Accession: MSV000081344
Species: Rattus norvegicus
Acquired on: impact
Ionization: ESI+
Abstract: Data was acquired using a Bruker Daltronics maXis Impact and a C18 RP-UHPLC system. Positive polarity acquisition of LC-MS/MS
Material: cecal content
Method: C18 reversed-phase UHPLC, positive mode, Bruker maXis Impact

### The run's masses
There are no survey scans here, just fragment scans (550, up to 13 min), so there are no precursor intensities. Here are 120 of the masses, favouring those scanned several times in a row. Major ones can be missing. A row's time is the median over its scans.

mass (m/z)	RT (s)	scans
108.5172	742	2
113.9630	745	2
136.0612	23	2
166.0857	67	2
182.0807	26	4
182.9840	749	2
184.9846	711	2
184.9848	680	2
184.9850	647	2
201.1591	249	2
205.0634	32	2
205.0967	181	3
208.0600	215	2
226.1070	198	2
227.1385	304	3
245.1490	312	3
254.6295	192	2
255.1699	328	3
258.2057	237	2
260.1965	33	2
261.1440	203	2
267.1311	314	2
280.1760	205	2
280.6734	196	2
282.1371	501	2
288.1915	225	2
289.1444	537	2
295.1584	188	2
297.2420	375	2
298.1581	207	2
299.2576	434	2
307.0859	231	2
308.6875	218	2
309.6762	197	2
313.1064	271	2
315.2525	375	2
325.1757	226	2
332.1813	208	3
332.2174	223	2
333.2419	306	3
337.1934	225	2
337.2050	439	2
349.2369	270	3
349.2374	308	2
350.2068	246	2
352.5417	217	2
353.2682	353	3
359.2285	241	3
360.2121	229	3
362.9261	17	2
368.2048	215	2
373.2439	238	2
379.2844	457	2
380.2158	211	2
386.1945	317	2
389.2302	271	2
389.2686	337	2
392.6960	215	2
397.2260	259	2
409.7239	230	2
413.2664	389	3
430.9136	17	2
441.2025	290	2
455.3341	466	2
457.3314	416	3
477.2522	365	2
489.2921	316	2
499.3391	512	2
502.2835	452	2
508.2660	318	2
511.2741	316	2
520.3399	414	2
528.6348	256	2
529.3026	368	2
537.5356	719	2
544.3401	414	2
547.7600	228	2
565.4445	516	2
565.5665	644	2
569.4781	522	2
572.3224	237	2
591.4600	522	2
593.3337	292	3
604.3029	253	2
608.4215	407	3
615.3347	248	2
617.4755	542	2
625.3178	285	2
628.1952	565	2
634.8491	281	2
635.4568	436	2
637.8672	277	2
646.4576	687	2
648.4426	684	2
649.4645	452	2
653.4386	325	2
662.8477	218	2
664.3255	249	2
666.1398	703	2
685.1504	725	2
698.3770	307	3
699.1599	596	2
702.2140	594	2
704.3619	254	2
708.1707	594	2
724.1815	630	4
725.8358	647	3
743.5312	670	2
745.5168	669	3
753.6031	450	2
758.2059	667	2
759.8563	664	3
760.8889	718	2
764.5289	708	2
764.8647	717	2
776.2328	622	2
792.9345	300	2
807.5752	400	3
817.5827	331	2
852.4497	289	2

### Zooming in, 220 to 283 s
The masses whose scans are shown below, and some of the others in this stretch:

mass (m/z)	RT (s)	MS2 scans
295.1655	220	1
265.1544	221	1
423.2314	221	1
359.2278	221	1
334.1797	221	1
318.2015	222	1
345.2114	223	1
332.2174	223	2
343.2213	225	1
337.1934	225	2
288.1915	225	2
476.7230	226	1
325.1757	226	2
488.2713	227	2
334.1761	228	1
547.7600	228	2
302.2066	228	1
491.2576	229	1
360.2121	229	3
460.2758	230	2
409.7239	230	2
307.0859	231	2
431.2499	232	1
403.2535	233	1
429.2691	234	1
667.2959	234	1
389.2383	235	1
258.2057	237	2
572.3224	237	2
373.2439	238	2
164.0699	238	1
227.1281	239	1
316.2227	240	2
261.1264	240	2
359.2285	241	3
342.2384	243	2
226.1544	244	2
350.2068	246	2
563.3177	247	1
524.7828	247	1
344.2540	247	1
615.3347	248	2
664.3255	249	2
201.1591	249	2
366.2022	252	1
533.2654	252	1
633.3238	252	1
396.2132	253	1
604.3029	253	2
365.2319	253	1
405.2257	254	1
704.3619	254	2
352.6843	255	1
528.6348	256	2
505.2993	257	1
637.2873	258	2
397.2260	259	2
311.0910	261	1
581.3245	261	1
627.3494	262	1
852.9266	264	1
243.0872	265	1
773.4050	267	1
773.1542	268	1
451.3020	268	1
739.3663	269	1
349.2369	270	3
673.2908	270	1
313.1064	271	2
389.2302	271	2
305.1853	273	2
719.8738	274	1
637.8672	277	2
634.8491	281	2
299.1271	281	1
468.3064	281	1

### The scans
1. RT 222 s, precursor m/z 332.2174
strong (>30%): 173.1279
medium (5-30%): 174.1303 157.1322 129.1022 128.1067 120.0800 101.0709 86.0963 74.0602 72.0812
C15H30N3O5+; most likely C15H29N3O5 as [M+H]+. No structure assigned. Likely class: Carboxylic acids and derivatives.
Assigned peaks: 72.0812 C4H10N+; 74.0602 C3H8NO+; 86.0963 C5H12N+; 101.0709 C4H9N2O+; 120.0800 C8H10N+; 128.1067 C7H14NO+; 129.1022 C6H13N2O+; 157.1322 C8H17N2O+; 173.1279 C8H17N2O2+
Ranked candidates for C15H29N3O5 [M+H]+: Thr-Val-Ile, CCC(C)C(NC(=O)C(NC(=O)C(N)C(C)O)C(C)C)C(=O)O: 19%; Thr-Val-Leu, CC(C)CC(NC(=O)C(NC(=O)C(N)C(C)O)C(C)C)C(=O)O: 17%; other: 64%

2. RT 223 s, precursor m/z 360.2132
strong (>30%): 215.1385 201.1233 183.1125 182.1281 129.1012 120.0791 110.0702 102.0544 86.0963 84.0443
Tentatively Glu-Val-Leu, CC(C)CC(NC(=O)C(NC(=O)C(N)CCC(=O)O)C(C)C)C(=O)O or a related isomer (C16H29N3O6, [M+H]+).
Assigned peaks: 84.0443 C4H6NO+; 86.0963 C5H12N+; 102.0544 C4H8NO2+; 110.0702 C5H8N3+; 129.1012 C6H13N2O+; 182.1281 C9H16N3O+; 183.1125 C9H15N2O2+; 201.1233 C9H17N2O3+; 215.1385 C10H19N2O3+
Ranked candidates for C16H29N3O6 [M+H]+: Glu-Val-Leu, CC(C)CC(NC(=O)C(NC(=O)C(N)CCC(=O)O)C(C)C)C(=O)O: 11%; Glu-Leu-Val, CC(C)CC(NC(=O)C(N)CCC(=O)O)C(=O)NC(C(=O)O)C(C)C: 9%; Glu-Val-Ile, CCC(C)C(NC(=O)C(NC(=O)C(N)CCC(=O)O)C(C)C)C(=O)O: 4%; Glu-Ile-Val, CCC(C)C(NC(=O)C(N)CCC(=O)O)C(=O)NC(C(=O)O)C(C)C: 4%; other: 72%

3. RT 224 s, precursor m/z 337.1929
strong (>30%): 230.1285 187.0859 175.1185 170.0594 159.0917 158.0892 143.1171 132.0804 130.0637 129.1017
Low-mass fragments fit 132.0804 C9H10N+, 129.1017 C6H13N2O+. No formula scored well. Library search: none.

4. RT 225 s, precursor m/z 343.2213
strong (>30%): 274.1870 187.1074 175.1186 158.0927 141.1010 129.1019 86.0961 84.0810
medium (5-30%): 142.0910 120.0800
Low-mass fragments fit 129.1019 C6H13N2O+, 120.0800 C8H10N+, 86.0961 C5H12N+, 84.0810 C5H10N+. No formula scored well. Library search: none.

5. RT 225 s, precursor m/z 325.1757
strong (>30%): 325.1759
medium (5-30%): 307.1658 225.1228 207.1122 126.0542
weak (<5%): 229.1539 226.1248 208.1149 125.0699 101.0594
C16H25N2O5+; most likely C16H24N2O5 as [M+H]+. No structure assigned. A better scan would help confirm this.
Assigned peaks: 101.0594 C5H9O2+; 125.0699 C6H9N2O+; 126.0542 C6H8NO2+; 207.1122 C11H15N2O2+; 225.1228 C11H17N2O3+; 229.1539 C11H21N2O3+; 325.1759 C16H25N2O5+ (precursor)

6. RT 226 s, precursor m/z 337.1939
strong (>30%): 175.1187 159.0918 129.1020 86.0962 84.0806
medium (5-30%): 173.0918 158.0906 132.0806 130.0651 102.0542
Low-mass fragments fit 132.0806 C9H10N+, 130.0651 C9H8N+, 129.1020 C6H13N2O+, 102.0542 C4H8NO2+, 86.0962 C5H12N+, 84.0806 C5H10N+. Formula candidates: C18H29N2O2S+, score 0.18. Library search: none.

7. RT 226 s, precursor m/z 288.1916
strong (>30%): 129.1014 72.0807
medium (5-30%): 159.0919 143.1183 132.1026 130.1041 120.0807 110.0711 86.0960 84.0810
C13H26N3O4+; most likely C13H25N3O4 as [M+H]+. No structure assigned. A better scan would help confirm this.
Assigned peaks: 72.0807 C4H10N+; 84.0810 C5H10N+; 86.0960 C5H12N+; 110.0711 C5H8N3+; 120.0807 C8H10N+; 129.1014 C6H13N2O+; 143.1183 C7H15N2O+; 159.0919 C10H11N2+
Ranked candidates for C13H25N3O4 [M+H]+: Gly-Ile-Val, CCC(C)C(NC(=O)CN)C(=O)NC(C(=O)O)C(C)C: 7%; Gly-Val-Ile, CCC(C)C(NC(=O)C(NC(=O)CN)C(C)C)C(=O)O: 5%; other: 88%

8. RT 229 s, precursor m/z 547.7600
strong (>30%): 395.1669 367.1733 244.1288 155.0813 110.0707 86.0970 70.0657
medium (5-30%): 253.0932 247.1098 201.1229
Low-mass fragments fit 110.0707 C5H8N3+. No formula scored well. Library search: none.

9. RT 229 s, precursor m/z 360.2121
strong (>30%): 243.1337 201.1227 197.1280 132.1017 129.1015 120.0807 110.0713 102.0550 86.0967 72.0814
C16H30N3O6+; most likely C16H29N3O6 as [M+H]+. No structure assigned.
Assigned peaks: 72.0814 C4H10N+; 86.0967 C5H12N+; 102.0550 C4H8NO2+; 110.0713 C5H8N3+; 120.0807 C8H10N+; 129.1015 C6H13N2O+; 132.1017 C6H14NO2+; 197.1280 C10H17N2O2+; 201.1227 C9H17N2O3+; 243.1337 C11H19N2O4+
Ranked candidates for C16H29N3O6 [M+H]+: Val-Glu-Leu, CC(C)CC(NC(=O)C(CCC(=O)O)NC(=O)C(N)C(C)C)C(=O)O: 11%; Glu-Leu-Val, CC(C)CC(NC(=O)C(N)CCC(=O)O)C(=O)NC(C(=O)O)C(C)C: 6%; Val-Glu-Ile, CCC(C)C(NC(=O)C(CCC(=O)O)NC(=O)C(N)C(C)C)C(=O)O: 6%; Glu-Val-Leu, CC(C)CC(NC(=O)C(NC(=O)C(N)CCC(=O)O)C(C)C)C(=O)O: 4%; Glu-Ile-Val, CCC(C)C(NC(=O)C(N)CCC(=O)O)C(=O)NC(C(=O)O)C(C)C: 3%; other: 70%

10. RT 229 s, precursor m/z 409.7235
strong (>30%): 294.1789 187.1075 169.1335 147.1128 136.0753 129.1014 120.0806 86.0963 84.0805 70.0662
Low-mass fragments fit 169.1335 C9H17N2O+, 136.0753 C8H10NO+, 120.0806 C8H10N+, 86.0963 C5H12N+, 84.0805 C5H10N+. No formula scored well. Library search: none.

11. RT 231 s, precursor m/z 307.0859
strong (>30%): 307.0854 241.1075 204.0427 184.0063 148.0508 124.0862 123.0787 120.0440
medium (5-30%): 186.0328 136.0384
[M+H]+ of C13H14N4O3S, probably Cc1cc(C)nc(NS(=O)(=O)c2ccc(NC=O)cc2)n1. Likely class: Benzene and substituted derivatives.
Assigned peaks: 120.0440 C7H6NO+ (piece *c1ccc(NC=O)cc1); 123.0787 C6H9N3+•; 124.0862 C6H10N3+ (piece *Nc1nc(C)cc(C)n1); 136.0384 C7H6NO2+; 148.0508 C7H6N3O+; 184.0063 C7H6NO3S+ (piece *S(=O)(=O)c1ccc(NC=O)cc1); 186.0328 C6H8N3O2S+ (piece *S(=O)(=O)Nc1nc(C)cc(C)n1); 204.0427 C6H10N3O3S+; 241.1075 C13H13N4O+; 307.0854 C13H15N4O3S+ (precursor)
Ranked candidates for C13H14N4O3S [M+H]+: Cc1cc(C)nc(NS(=O)(=O)c2ccc(NC=O)cc2)n1: 71%; other: 29%

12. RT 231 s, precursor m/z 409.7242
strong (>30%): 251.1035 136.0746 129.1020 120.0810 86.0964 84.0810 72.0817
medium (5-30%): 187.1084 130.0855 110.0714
Low-mass fragments fit 129.1020 C6H13N2O+, 120.0810 C8H10N+, 86.0964 C5H12N+, 84.0810 C5H10N+. No formula scored well. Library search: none.

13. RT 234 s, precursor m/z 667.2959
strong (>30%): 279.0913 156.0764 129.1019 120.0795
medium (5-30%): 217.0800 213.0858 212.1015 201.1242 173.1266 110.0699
Low-mass fragments fit 129.1019 C6H13N2O+, 120.0795 C8H10N+. No formula scored well. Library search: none.

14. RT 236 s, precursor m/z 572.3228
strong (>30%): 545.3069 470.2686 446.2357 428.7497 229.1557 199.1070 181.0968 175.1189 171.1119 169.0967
Low-mass fragments fit 169.0967 C8H13N2O2+. No formula scored well. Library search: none.

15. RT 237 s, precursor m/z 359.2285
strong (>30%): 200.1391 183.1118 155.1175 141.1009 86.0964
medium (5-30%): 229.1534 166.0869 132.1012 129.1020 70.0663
C16H31N4O5+; most likely C16H30N4O5 as [M+H]+. No structure assigned. Likely class: Polypeptides.
Assigned peaks: 86.0964 C5H12N+; 129.1020 C6H13N2O+; 132.1012 C6H14NO2+; 141.1009 C7H13N2O+; 155.1175 C8H15N2O+; 183.1118 C9H15N2O2+; 200.1391 C9H18N3O2+; 229.1534 C11H21N2O3+

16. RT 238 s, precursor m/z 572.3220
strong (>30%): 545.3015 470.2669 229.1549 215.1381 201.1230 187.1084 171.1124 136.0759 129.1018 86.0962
Low-mass fragments fit 171.1124 C8H15N2O2+, 136.0759 C8H10NO+, 129.1018 C6H13N2O+, 86.0962 C5H12N+. No formula scored well. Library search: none.

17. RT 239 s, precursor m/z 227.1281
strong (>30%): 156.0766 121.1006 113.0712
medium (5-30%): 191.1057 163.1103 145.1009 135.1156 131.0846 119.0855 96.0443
Ion formula probably C12H19O4+.
Assigned peaks: 119.0855 C9H11+; 121.1006 C9H13+; 131.0846 C10H11+; 135.1156 C10H15+; 145.1009 C11H13+; 163.1103 C11H15O+; 191.1057 C12H15O2+

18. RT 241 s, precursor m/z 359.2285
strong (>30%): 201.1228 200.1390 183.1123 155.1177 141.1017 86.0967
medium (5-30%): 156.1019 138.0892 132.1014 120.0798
Tentatively Asn-Ile-Leu, CCC(C)C(NC(=O)C(N)CC(N)=O)C(=O)NC(CC(C)C)C(=O)O or a related isomer (C16H30N4O5, [M+H]+). Likely class: Polypeptides.
Assigned peaks: 86.0967 C5H12N+; 120.0798 C8H10N+; 132.1014 C6H14NO2+; 138.0892 C6H10N4+•; 141.1017 C7H13N2O+; 155.1177 C8H15N2O+; 156.1019 C8H14NO2+; 183.1123 C9H15N2O2+; 200.1390 C9H18N3O2+; 201.1228 C9H17N2O3+

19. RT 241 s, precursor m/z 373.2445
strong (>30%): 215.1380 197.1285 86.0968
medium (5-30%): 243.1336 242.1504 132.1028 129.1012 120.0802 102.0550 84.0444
C17H33N4O5+; most likely C17H32N4O5 as [M+H]+. No structure assigned.
Assigned peaks: 84.0444 C4H6NO+; 86.0968 C5H12N+; 102.0550 C4H8NO2+; 120.0802 C8H10N+; 129.1012 C6H13N2O+; 197.1285 C10H17N2O2+; 215.1380 C10H19N2O3+; 243.1336 C11H19N2O4+

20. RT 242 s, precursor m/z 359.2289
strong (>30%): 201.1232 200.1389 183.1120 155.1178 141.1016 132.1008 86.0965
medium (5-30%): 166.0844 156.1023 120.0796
Tentatively Asn-Ile-Leu, CCC(C)C(NC(=O)C(N)CC(N)=O)C(=O)NC(CC(C)C)C(=O)O or a related isomer (C16H30N4O5, [M+H]+). Likely class: Polypeptides.
Assigned peaks: 86.0965 C5H12N+; 120.0796 C8H10N+; 132.1008 C6H14NO2+; 141.1016 C7H13N2O+; 155.1178 C8H15N2O+; 156.1023 C8H14NO2+; 166.0844 C7H10N4O+•; 183.1120 C9H15N2O2+; 200.1389 C9H18N3O2+; 201.1232 C9H17N2O3+

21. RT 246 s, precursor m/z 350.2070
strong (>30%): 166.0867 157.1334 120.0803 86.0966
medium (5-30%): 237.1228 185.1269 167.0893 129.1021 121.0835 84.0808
Likely Ile-Ala-Phe, CCC(C)C(N)C(=O)NC(C)C(=O)NC(Cc1ccccc1)C(=O)O or a close isomer (C18H27N3O4, [M+H]+). Likely class: Polypeptides.
Assigned peaks: 84.0808 C5H10N+; 86.0966 C5H12N+; 120.0803 C8H10N+; 129.1021 C6H13N2O+; 157.1334 C8H17N2O+; 185.1269 C9H17N2O2+; 237.1228 C12H17N2O3+

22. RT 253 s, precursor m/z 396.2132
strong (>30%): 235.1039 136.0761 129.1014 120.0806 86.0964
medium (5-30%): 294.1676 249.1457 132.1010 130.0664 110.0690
Low-mass fragments fit 120.0806 C8H10N+, 86.0964 C5H12N+. No formula scored well. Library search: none.

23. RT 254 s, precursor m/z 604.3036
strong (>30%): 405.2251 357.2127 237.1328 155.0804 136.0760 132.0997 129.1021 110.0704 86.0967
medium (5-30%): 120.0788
Low-mass fragments fit 136.0760 C8H10NO+, 129.1021 C6H13N2O+, 110.0704 C5H8N3+, 86.0967 C5H12N+. No formula scored well. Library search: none.

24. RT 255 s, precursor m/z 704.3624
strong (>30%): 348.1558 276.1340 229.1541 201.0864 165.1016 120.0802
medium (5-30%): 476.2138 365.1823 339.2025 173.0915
C33H50N7O10+; most likely C33H49N7O10 as [M+H]+. No structure assigned. Likely class: Polypeptides.
Assigned peaks: 120.0802 C8H10N+; 165.1016 C9H13N2O+; 173.0915 C7H13N2O3+; 201.0864 C8H13N2O4+; 229.1541 C11H21N2O3+; 276.1340 C14H18N3O3+; 339.2025 C16H27N4O4+

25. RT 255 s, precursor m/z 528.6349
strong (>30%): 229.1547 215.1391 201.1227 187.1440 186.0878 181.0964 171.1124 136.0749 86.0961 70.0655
Low-mass fragments fit 171.1124 C8H15N2O2+, 86.0961 C5H12N+, 70.0655 C4H8N+. No formula scored well. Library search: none.

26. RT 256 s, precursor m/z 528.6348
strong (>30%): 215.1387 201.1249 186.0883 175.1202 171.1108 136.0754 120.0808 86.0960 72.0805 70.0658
Low-mass fragments fit 136.0754 C8H10NO+, 120.0808 C8H10N+, 86.0960 C5H12N+, 72.0805 C4H10N+. No formula scored well. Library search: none.

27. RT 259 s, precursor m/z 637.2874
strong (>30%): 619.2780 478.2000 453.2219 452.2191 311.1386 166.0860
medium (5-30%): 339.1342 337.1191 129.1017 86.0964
C33H41N4O9+; most likely C33H40N4O9 as [M+H]+. No structure assigned. A better scan would help confirm this.
Assigned peaks: 86.0964 C5H12N+; 129.1017 C6H13N2O+; 166.0860 C9H12NO2+; 311.1386 C18H19N2O3+; 337.1191 C22H15N3O+•; 339.1342 C19H19N2O4+; 478.2000 C31H28NO4+

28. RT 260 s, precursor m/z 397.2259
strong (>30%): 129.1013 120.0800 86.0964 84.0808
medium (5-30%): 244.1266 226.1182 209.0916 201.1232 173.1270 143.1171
Low-mass fragments fit 120.0800 C8H10N+, 86.0964 C5H12N+, 84.0808 C5H10N+. No formula scored well. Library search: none.

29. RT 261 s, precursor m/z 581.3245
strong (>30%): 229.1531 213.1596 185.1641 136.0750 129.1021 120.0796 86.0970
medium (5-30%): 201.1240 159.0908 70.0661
Low-mass fragments fit 159.0908 C10H11N2+, 129.1021 C6H13N2O+, 120.0796 C8H10N+. No formula scored well. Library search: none.

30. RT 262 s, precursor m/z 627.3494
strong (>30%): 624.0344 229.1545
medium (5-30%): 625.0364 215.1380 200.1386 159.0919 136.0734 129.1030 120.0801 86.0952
Low-mass fragments fit 120.0801 C8H10N+. No formula scored well. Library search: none.

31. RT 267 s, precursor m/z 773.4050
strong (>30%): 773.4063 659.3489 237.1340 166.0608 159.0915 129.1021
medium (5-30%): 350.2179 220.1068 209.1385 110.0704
Low-mass fragments fit 159.0915 C10H11N2+, 129.1021 C6H13N2O+, 110.0704 C5H8N3+. No formula scored well. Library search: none.

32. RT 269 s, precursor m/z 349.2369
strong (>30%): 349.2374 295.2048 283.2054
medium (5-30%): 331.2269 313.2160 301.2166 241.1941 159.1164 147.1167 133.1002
Composition C21H33O4+; not identified further. Likely class: Steroids and steroid derivatives.
Assigned peaks: 133.1002 C10H13+; 147.1167 C11H15+; 159.1164 C12H15+; 241.1941 C18H25+; 283.2054 C20H27O+; 295.2048 C21H27O+; 301.2166 C20H29O2+; 313.2160 C21H29O2+; 331.2269 C21H31O3+; 349.2374 C21H33O4+ (precursor)

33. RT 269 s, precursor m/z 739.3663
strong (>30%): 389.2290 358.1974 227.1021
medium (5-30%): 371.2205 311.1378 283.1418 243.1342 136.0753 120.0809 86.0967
C37H51N6O10+; most likely C37H50N6O10 as [M+H]+. No structure assigned. Likely class: Polypeptides.
Assigned peaks: 86.0967 C5H12N+; 120.0809 C8H10N+; 136.0753 C8H10NO+; 311.1378 C18H19N2O3+

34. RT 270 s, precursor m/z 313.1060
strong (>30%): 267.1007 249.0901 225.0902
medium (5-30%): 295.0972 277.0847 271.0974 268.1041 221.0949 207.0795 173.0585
C18H17O5+; most likely C18H16O5 as [M+H]+. No structure assigned.
Assigned peaks: 173.0585 C11H9O2+; 207.0795 C15H11O+; 221.0949 C16H13O+; 225.0902 C15H13O2+; 249.0901 C17H13O2+; 267.1007 C17H15O3+; 277.0847 C18H13O3+

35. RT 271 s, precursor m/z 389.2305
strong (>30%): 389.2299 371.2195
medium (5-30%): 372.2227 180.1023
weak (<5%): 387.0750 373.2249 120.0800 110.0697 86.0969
[M+Na]+ of C21H34O5, probably Arbaprostil, CCCCCC(C)(O)C=CC1C(O)CC(=O)C1CC=CCCCC(=O)O. Likely class: Fatty Acyls.
Assigned peaks: 371.2195 C21H32NaO4+; 389.2299 C21H34NaO5+ (precursor)
Ranked candidates for C21H34O5 [M+Na]+: Arbaprostil, CCCCCC(C)(O)C=CC1C(O)CC(=O)C1CC=CCCCC(=O)O: 74%; other: 26%

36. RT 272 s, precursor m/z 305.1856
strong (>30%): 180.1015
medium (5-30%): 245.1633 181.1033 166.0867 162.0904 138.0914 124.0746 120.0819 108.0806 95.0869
C17H25N2O3+; most likely C17H24N2O3 as [M+H]+. No structure assigned. A better scan would help confirm this.
Assigned peaks: 108.0806 C7H10N+; 124.0746 C7H10NO+; 138.0914 C8H12NO+; 162.0904 C10H12NO+; 180.1015 C10H14NO2+; 245.1633 C15H21N2O+

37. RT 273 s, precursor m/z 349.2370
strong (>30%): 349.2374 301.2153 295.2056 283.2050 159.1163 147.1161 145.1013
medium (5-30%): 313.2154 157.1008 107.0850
[M+H]+ of C21H32O4; best candidate, uncertain: Alfadolone, CC12CC(=O)C3C(CCC4CC(O)CCC43C)C1CCC2C(=O)CO. Likely class: Steroids and steroid derivatives.
Assigned peaks: 107.0850 C8H11+; 145.1013 C11H13+; 147.1161 C11H15+; 157.1008 C12H13+; 159.1163 C12H15+; 283.2050 C20H27O+; 295.2056 C21H27O+; 301.2153 C20H29O2+; 313.2154 C21H29O2+; 349.2374 C21H33O4+ (precursor)
Ranked candidates for C21H32O4 [M+H]+: Alfadolone, CC12CC(=O)C3C(CCC4CC(O)CCC43C)C1CCC2C(=O)CO: 64%; 17alpha,21-Dihydroxypregnenolone, CC12CCC(O)CC1=CCC1C2CCC2(C)C1CCC2(O)C(=O)CO: 11%; CC(=O)C1CCC2C3CCC4CC(O)CCC4(C)C3C3CC12C(O)O3: 4%; CC(=O)C1C(O)CC2C3CCC4CC(O)CCC4(C)C3CC(=O)C21C: 3%; other: 18%

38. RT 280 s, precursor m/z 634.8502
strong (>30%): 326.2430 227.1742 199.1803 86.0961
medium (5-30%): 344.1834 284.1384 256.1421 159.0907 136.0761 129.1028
Low-mass fragments fit 159.0907 C10H11N2+, 86.0961 C5H12N+. No formula scored well. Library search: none.

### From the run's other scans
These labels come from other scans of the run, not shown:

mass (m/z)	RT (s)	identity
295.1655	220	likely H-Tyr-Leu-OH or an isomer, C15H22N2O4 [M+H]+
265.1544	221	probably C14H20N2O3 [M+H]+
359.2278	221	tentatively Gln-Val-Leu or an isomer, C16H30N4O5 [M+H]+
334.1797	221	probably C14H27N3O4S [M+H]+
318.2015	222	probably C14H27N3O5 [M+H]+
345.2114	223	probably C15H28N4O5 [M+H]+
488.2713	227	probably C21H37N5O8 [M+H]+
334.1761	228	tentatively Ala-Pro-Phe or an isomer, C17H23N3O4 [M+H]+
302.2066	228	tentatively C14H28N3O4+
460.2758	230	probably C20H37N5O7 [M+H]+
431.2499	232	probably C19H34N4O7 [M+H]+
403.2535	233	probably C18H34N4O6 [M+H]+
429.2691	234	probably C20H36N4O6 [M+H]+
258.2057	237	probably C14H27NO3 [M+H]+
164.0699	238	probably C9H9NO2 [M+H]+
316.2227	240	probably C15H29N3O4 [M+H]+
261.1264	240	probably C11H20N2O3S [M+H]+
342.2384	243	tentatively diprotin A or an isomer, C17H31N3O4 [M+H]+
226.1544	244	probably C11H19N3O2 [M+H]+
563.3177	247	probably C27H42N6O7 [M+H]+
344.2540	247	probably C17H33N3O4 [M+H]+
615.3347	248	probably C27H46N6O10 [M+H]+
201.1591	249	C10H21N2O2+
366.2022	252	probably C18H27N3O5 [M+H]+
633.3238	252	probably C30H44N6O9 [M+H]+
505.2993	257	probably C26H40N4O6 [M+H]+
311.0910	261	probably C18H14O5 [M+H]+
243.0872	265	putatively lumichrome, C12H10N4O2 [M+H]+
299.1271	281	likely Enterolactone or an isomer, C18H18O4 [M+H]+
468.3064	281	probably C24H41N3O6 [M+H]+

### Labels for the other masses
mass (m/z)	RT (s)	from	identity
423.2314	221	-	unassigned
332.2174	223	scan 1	probably C15H29N3O5 [M+H]+
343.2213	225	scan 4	unassigned
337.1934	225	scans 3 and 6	unassigned
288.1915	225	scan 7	probably C13H25N3O4 [M+H]+
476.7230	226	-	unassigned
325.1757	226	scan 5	probably C16H24N2O5 [M+H]+
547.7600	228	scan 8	unassigned
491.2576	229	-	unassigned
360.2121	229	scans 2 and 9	tentatively Glu-Val-Leu or an isomer, C16H29N3O6 [M+H]+
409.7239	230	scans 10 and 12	unassigned
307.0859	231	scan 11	likely Cc1cc(C)nc(NS(=O)(=O)c2ccc(NC=O)cc2)n1, C13H14N4O3S [M+H]+
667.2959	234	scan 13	unassigned
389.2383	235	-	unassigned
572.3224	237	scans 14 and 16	unassigned
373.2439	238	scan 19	probably C17H32N4O5 [M+H]+
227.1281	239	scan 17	tentatively C12H19O4+
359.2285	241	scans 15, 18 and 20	tentatively Asn-Ile-Leu or an isomer, C16H30N4O5 [M+H]+
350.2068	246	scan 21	likely Ile-Ala-Phe or an isomer, C18H27N3O4 [M+H]+
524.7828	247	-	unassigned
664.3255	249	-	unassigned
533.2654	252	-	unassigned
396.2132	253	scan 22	unassigned
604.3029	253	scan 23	unassigned
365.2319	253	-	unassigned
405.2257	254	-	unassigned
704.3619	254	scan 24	probably C33H49N7O10 [M+H]+
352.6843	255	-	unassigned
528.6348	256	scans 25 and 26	unassigned
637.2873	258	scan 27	probably C33H40N4O9 [M+H]+
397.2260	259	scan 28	unassigned
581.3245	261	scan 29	unassigned
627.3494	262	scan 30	unassigned
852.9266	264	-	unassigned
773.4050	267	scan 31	unassigned
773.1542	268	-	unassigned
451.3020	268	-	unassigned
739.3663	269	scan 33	probably C37H50N6O10 [M+H]+
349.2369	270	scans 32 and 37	tentatively Alfadolone, C21H32O4 [M+H]+
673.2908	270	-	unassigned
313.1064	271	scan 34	probably C18H16O5 [M+H]+
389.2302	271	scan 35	likely Arbaprostil, C21H34O5 [M+Na]+
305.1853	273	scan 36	probably C17H24N2O3 [M+H]+
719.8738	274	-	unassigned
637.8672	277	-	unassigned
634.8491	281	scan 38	unassigned